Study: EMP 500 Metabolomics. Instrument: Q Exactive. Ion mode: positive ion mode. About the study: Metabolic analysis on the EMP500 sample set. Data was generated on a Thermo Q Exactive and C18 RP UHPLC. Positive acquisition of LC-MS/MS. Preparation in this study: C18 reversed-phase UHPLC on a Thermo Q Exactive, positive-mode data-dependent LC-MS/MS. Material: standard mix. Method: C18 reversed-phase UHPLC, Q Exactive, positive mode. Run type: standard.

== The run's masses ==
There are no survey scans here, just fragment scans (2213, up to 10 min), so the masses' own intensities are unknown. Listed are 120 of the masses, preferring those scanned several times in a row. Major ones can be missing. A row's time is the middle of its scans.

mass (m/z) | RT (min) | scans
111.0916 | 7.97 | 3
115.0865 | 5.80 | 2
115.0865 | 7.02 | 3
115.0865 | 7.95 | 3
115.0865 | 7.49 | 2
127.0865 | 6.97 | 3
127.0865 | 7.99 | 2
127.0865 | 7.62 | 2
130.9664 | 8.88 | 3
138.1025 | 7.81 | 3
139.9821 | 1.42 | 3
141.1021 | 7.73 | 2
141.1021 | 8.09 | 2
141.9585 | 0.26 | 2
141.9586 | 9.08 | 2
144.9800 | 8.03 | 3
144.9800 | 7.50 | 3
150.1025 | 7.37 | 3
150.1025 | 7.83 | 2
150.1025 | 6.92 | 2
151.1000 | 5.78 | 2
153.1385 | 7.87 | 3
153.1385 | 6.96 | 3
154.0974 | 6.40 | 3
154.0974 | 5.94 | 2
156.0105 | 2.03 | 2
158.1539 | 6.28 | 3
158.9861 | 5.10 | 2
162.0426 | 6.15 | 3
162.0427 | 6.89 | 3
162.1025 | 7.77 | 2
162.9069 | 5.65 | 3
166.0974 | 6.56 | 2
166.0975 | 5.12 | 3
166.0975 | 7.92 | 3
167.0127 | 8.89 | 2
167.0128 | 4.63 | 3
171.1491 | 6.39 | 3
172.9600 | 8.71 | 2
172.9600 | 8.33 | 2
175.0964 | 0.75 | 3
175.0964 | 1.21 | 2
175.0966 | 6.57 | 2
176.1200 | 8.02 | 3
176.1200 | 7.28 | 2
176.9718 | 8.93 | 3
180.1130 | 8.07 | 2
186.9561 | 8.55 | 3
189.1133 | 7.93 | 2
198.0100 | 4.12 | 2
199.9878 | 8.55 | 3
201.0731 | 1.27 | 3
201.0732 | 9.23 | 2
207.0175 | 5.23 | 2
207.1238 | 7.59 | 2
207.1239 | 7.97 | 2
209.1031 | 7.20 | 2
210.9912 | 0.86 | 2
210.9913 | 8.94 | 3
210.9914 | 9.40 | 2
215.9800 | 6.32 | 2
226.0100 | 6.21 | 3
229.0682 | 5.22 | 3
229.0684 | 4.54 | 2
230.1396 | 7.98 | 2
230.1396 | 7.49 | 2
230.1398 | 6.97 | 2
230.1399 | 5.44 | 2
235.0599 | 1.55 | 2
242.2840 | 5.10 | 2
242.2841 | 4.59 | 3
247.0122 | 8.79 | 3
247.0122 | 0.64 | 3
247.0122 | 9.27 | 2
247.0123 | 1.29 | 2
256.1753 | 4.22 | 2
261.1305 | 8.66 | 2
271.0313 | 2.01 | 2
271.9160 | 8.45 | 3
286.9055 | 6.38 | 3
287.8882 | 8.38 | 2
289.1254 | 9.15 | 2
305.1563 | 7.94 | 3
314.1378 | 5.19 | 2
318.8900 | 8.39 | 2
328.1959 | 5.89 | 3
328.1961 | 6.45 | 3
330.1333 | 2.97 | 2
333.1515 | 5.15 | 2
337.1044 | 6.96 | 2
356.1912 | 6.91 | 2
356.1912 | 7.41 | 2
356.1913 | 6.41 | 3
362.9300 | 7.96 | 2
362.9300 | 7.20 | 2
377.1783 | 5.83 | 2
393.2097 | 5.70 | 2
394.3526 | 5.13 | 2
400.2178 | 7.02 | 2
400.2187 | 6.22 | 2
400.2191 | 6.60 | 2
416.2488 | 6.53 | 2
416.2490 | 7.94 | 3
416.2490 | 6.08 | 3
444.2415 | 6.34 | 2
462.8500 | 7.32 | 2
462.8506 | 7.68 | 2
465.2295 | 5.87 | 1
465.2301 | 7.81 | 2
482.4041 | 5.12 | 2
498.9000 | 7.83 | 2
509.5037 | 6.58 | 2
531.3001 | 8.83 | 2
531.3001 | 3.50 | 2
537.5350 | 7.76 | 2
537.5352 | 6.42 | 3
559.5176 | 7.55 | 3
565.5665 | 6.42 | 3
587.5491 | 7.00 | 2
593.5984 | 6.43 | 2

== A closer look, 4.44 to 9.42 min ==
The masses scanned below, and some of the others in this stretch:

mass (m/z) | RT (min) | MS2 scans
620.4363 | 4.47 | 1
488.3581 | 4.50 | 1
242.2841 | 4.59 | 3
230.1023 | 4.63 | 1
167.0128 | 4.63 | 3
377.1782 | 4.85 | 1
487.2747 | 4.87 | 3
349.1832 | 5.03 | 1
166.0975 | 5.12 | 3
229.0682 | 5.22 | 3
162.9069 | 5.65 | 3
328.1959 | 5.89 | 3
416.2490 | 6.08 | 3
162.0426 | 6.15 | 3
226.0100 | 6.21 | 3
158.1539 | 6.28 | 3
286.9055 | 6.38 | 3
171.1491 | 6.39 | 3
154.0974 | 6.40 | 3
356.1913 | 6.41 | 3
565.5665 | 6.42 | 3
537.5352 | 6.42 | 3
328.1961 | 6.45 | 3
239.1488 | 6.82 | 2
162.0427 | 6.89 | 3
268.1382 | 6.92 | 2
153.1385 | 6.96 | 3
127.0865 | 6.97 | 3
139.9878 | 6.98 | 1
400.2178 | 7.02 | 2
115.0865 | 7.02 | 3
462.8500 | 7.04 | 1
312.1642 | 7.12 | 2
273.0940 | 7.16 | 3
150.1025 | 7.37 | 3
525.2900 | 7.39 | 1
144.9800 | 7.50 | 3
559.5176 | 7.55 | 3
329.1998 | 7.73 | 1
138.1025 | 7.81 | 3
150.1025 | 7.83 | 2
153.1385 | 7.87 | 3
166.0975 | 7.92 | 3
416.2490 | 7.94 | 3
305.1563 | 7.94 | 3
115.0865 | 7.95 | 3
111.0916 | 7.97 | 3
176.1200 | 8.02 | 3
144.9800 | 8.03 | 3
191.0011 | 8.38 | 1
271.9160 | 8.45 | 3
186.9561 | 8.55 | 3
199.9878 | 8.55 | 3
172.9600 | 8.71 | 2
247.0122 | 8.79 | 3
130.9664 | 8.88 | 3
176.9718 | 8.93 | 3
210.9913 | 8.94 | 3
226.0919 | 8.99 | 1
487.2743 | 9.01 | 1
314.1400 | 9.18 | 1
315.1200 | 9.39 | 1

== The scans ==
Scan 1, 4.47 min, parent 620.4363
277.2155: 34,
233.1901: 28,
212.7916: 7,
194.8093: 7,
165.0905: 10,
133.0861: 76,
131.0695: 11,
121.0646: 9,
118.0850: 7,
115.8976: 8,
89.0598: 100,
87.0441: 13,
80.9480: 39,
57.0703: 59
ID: The ion is C32H62NO10+. Estimated probability 1.00.
Peaks:
  277.2155 C18H29O2+
  233.1901 C16H25O+
  165.0905 C10H13O2+
  131.0695 C6H11O3+
  121.0646 C8H9O+
  89.0598 C4H9O2+
  87.0441 C4H7O2+
  57.0703 C4H9+

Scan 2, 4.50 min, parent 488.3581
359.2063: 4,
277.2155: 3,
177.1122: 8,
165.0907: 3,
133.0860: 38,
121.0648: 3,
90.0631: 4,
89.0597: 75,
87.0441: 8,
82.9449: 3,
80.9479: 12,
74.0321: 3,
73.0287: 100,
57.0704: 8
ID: [M+NH4]+ of C26H46O7; best candidate, uncertain: CC(C)(C)CC(C)(C)c1ccc(OCCOCCOCCOCCOCCOCCO)cc1. Estimated probability 0.58. Class: Benzene and substituted derivatives.
Peaks:
  87.0441 C4H7O2+
  73.0287 C3H5O2+
  57.0704 C4H9+
Possible structures for C26H46O7 [M+NH4]+ (probability):
  CC(C)(C)CC(C)(C)c1ccc(OCCOCCOCCOCCOCCOCCO)cc1 58%
  none of these 42%

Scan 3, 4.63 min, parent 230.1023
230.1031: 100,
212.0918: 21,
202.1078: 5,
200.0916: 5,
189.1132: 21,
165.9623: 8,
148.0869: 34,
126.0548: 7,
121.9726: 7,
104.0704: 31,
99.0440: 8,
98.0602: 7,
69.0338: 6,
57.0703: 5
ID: The ion is C10H16NO5+. Estimated probability 0.99.
Peaks:
  230.1031 precursor
  212.0918 C10H14NO4+
  202.1078 C9H16NO4+
  200.0916 C9H14NO4+
  126.0548 C6H8NO2+
  104.0704 C4H10NO2+
  99.0440 C5H7O2+
  98.0602 C5H8NO+
  69.0338 C4H5O+
  57.0703 C4H9+

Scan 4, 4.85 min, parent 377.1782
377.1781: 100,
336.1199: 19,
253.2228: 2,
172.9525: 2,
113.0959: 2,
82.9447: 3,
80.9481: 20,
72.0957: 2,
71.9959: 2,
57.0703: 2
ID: The ion is C15H30NaO9+. This ion alone may not settle the call.

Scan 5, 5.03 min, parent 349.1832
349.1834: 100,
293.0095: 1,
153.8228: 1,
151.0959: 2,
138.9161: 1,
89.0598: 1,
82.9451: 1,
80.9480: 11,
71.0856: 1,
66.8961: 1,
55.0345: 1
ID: Best ion formula, uncertain: C14H30NaO8+. This ion alone may not settle the call.

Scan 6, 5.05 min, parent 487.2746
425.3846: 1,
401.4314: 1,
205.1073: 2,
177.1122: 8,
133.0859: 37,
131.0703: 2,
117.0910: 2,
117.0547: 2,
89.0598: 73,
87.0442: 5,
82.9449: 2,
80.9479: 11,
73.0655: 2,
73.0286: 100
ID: Best ion formula, uncertain: C21H43O12+. Estimated probability 0.54.
Peaks:
  177.1122 C8H17O4+
  89.0598 C4H9O2+
  87.0442 C4H7O2+
  73.0286 C3H5O2+
Possible structures for C21H42O12 [M+H]+ (probability):
  O=COCCOCCOCCOCCOCCOCCOCCOCCOCCOCCO (in silico) 14%
  none of these 86%

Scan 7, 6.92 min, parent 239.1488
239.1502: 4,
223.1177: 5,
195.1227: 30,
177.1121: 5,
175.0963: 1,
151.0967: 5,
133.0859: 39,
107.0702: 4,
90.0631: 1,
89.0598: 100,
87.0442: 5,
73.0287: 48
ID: Likely pentaethylene glycol, OCCOCCOCCOCCOCCO (C10H22O6, [M+H]+). Estimated probability 0.88. Class: Organooxygen compounds.
Peaks:
  239.1502 precursor
  223.1177 C9H19O6+
  195.1227 C8H19O5+
  177.1121 C8H17O4+ (*CCOCCOCCOCCO)
  151.0967 C6H15O4+ (*OCCOCCOCCO)
  89.0598 C4H9O2+ (*CCOCCO)
  87.0442 C4H7O2+
  73.0287 C3H5O2+
Possible structures for C10H22O6 [M+H]+ (probability):
  pentaethylene glycol, OCCOCCOCCOCCOCCO 88%
  none of these 12%

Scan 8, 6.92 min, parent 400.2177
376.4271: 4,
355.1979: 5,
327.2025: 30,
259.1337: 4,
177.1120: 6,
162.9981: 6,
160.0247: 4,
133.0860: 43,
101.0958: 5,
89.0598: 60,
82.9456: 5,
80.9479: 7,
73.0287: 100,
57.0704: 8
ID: Candidate ion formulas, none certain: C16H34NO10+ 0.63. The first would be C16H30O10 as [M+NH4]+. Assuming C16H34NO10+: fragment formulas: 355.1979 C15H31O9+, 327.2025 C14H31O8+, 177.1120 C8H17O4+, 101.0958 C6H13O+, 89.0598 C4H9O2+, 73.0287 C3H5O2+, 57.0704 C4H9+.

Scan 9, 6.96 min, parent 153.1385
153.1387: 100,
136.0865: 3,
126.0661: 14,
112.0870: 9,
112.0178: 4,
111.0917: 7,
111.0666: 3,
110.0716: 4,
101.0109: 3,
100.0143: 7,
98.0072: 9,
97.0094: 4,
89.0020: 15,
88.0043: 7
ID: Best ion formula, uncertain: C9H17N2+. This scan alone may not settle the call.

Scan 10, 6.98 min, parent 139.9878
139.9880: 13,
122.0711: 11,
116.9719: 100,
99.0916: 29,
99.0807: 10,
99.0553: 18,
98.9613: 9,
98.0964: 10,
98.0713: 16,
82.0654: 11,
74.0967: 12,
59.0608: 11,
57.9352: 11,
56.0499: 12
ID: Probably not a sample metabolite as such: nickel adduct ion, NiC4H6N2+. Estimated probability 0.60.

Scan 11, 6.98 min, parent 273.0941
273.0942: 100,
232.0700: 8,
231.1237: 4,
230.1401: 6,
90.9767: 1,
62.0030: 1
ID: The ion is C10H18NaO7+. This ion alone may not settle the call.

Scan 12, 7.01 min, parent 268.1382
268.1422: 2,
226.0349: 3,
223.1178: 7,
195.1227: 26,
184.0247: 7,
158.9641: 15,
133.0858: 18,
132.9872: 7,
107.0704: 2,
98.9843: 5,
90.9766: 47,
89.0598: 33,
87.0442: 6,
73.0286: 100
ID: C10H22NO7+; most likely C10H18O7 as [M+NH4]+. No structure assigned. Estimated probability 0.89. Class: Carboxylic acids and derivatives. This scan alone may not settle the call.
Peaks:
  268.1422 precursor
  223.1178 C9H19O6+
  195.1227 C8H19O5+
  89.0598 C4H9O2+
  87.0442 C4H7O2+
  73.0286 C3H5O2+
Possible structures for C10H18O7 [M+NH4]+ (probability):
  2-[2-[2-(2-formyloxyethoxy)ethoxy]ethoxy]ethyl formate, O=COCCOCCOCCOCCOC=O 40%
  O=CC(=O)OCCOCCOCCOCCO (in silico) 5%
  none of these 55%

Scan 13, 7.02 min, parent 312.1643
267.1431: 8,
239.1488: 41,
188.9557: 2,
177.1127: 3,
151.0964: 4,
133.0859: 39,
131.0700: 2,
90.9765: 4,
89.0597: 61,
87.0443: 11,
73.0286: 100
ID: C12H26NO8+; most likely C12H22O8 as [M+NH4]+. No structure assigned. Estimated probability 0.75. Class: Carboxylic acids and derivatives.
Peaks:
  267.1431 C11H23O7+
  239.1488 C10H23O6+
  151.0964 C6H15O4+
  89.0597 C4H9O2+
  87.0443 C4H7O2+
  73.0286 C3H5O2+
Possible structures for C12H22O8 [M+NH4]+ (probability):
  O=COCCOCCOCCOCCOCCOC=O (in silico) 18%
  none of these 82%

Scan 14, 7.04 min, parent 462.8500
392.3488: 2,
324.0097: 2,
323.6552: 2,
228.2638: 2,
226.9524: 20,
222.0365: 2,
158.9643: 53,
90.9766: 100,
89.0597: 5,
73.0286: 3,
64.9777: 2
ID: Probably not a sample metabolite as such: salt cluster ion, C4H8O10Cl2Na6K+. Estimated probability 0.87.

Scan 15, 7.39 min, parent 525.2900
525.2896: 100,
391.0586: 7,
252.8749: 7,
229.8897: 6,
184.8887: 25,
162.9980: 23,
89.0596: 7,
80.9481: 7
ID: Best ion formula, uncertain: C22H46NaO12+. This ion alone may not settle the call.

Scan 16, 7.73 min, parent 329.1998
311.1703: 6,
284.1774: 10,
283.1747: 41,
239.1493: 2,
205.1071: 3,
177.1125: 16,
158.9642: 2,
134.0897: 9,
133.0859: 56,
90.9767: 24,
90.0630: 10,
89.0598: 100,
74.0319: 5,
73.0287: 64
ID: [M+NH4]+ of C13H26O8; best candidate, uncertain: O=COCCOCCOCCOCCOCCOCCO. What was isolated is the M+1 isotope of that ion. Estimated probability 0.57.

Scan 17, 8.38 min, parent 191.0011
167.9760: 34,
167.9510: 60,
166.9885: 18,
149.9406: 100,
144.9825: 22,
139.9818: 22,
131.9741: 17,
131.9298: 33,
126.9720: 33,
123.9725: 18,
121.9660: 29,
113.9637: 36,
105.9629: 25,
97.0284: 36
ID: Reads as inorganic or metal-containing ion. This scan alone may not settle the call. Estimated probability 0.78.

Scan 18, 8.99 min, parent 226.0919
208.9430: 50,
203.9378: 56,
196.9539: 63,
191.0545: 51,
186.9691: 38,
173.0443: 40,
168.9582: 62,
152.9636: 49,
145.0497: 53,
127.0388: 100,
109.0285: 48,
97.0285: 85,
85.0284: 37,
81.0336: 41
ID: C7H16NO7+; most likely C7H12O7 as [M+NH4]+. No structure assigned. Estimated probability 0.99.
Peaks:
  191.0545 C7H11O6+
  173.0443 C7H9O5+
  145.0497 C6H9O4+
  127.0388 C6H7O3+
  109.0285 C6H5O2+
  97.0285 C5H5O2+
  85.0284 C4H5O2+
  81.0336 C5H5O+
Possible structures for C7H12O7 [M+NH4]+ (probability):
  [(2R,3R,4S,5R)-2,3,4,5-tetrahydroxy-6-oxohexyl] formate, O=COCC(O)C(O)C(O)C(O)C=O 16%
  (2,3,4,5,6-pentahydroxycyclohexyl) formate, O=COC1C(O)C(O)C(O)C(O)C1O 10%
  none of these 74%

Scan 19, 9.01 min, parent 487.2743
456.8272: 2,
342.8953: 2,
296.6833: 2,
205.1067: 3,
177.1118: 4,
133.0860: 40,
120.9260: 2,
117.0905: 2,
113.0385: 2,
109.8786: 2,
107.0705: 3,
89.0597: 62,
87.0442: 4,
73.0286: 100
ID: Best ion formula, uncertain: C21H43O12+. This ion alone may not settle the call. Estimated probability 0.87.
Peaks:
  177.1118 C8H17O4+
  89.0597 C4H9O2+
  73.0286 C3H5O2+

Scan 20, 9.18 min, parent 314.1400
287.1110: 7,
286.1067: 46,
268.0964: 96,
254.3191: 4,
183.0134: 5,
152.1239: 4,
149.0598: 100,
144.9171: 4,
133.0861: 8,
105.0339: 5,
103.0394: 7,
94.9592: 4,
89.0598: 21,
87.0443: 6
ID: The ion is C18H20NO4+. Estimated probability 1.00. Class: Coumarins and derivatives.
Peaks:
  286.1067 C16H16NO4+
  268.0964 C16H14NO3+
  149.0598 C9H9O2+
  105.0339 C7H5O+
  103.0394 C4H7O3+
  87.0443 C4H7O2+

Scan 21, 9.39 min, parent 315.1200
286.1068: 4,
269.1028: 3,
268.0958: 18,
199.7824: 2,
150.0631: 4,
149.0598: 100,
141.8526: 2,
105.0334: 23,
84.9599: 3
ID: [M+H]+ of C18H18O5; best candidate, uncertain: Diethylene glycol dibenzoate, O=C(OCCOCCOC(=O)c1ccccc1)c1ccccc1. This scan alone may not settle the call. Estimated probability 0.52.
Peaks:
  149.0598 C9H9O2+
  105.0334 C7H5O+
Possible structures for C18H18O5 [M+H]+ (probability):
  Diethylene glycol dibenzoate, O=C(OCCOCCOC(=O)c1ccccc1)c1ccccc1 52%
  none of these 48%

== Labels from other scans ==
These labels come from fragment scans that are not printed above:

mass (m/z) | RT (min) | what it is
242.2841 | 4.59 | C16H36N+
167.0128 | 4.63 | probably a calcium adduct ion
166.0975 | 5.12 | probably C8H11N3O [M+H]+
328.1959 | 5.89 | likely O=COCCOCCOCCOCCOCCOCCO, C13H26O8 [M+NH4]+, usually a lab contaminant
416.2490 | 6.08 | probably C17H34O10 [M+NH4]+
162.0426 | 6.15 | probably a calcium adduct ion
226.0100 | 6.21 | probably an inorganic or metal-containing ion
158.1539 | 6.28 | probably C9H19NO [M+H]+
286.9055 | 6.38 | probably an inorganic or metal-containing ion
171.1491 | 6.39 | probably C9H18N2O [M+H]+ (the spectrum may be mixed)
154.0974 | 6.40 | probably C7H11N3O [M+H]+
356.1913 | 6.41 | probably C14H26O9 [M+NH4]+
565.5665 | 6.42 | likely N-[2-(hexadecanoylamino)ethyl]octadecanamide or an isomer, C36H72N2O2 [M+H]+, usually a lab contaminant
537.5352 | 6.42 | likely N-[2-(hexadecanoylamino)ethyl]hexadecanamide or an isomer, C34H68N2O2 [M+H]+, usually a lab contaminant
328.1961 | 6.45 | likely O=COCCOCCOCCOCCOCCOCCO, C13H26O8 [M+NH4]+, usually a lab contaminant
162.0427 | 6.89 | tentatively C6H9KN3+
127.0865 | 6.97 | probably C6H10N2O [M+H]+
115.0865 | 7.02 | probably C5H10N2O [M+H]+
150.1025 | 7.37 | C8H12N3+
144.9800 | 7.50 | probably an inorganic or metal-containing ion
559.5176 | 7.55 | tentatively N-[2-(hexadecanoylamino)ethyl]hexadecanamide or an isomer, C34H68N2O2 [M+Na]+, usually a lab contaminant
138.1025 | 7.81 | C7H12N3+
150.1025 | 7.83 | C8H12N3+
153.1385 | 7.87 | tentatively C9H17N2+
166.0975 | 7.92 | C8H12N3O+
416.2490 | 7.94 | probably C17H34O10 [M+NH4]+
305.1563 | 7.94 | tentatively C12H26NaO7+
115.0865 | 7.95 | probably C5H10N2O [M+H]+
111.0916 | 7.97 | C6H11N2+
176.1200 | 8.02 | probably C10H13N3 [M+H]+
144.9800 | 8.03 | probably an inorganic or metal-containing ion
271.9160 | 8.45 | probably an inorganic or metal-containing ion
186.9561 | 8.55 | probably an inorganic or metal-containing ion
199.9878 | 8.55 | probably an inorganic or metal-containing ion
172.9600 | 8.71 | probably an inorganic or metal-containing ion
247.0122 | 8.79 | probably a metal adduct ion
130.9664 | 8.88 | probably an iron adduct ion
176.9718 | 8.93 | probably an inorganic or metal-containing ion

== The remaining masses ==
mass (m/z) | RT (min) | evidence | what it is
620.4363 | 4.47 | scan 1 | C32H62NO10+
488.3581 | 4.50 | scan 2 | tentatively CC(C)(C)CC(C)(C)c1ccc(OCCOCCOCCOCCOCCOCCO)cc1, C26H46O7 [M+NH4]+, usually a lab contaminant
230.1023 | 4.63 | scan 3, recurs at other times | C10H16NO5+ (perhaps background, or a peak's tail)
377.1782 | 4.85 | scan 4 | probably C15H30NaO9+
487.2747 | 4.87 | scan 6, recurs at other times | tentatively C21H43O12+ (perhaps background, or a peak's tail)
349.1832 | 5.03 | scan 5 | tentatively C14H30NaO8+
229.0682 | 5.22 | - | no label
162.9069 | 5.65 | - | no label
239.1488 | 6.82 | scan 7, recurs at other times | likely pentaethylene glycol, C10H22O6 [M+H]+, usually a lab contaminant (perhaps background, or a peak's tail)
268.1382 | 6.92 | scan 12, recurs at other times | probably C10H18O7 [M+NH4]+ (perhaps background, or a peak's tail)
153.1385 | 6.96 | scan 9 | tentatively C9H17N2+
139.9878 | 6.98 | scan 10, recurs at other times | probably a nickel adduct ion (perhaps background, or a peak's tail)
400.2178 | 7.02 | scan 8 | no label
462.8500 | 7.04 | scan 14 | probably a salt cluster ion
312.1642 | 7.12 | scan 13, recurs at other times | probably C12H22O8 [M+NH4]+ (perhaps background, or a peak's tail)
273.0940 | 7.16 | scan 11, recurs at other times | probably C10H18NaO7+ (perhaps background, or a peak's tail)
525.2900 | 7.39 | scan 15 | tentatively C22H46NaO12+
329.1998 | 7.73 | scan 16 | perhaps an isotope peak of C13H30NO8+
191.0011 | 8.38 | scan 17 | probably an inorganic or metal-containing ion
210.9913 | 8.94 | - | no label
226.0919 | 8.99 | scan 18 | probably C7H12O7 [M+NH4]+
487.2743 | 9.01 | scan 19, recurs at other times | tentatively C21H43O12+ (perhaps background, or a peak's tail)
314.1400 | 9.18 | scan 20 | C18H20NO4+
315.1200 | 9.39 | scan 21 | tentatively Diethylene glycol dibenzoate, C18H18O5 [M+H]+, usually a lab contaminant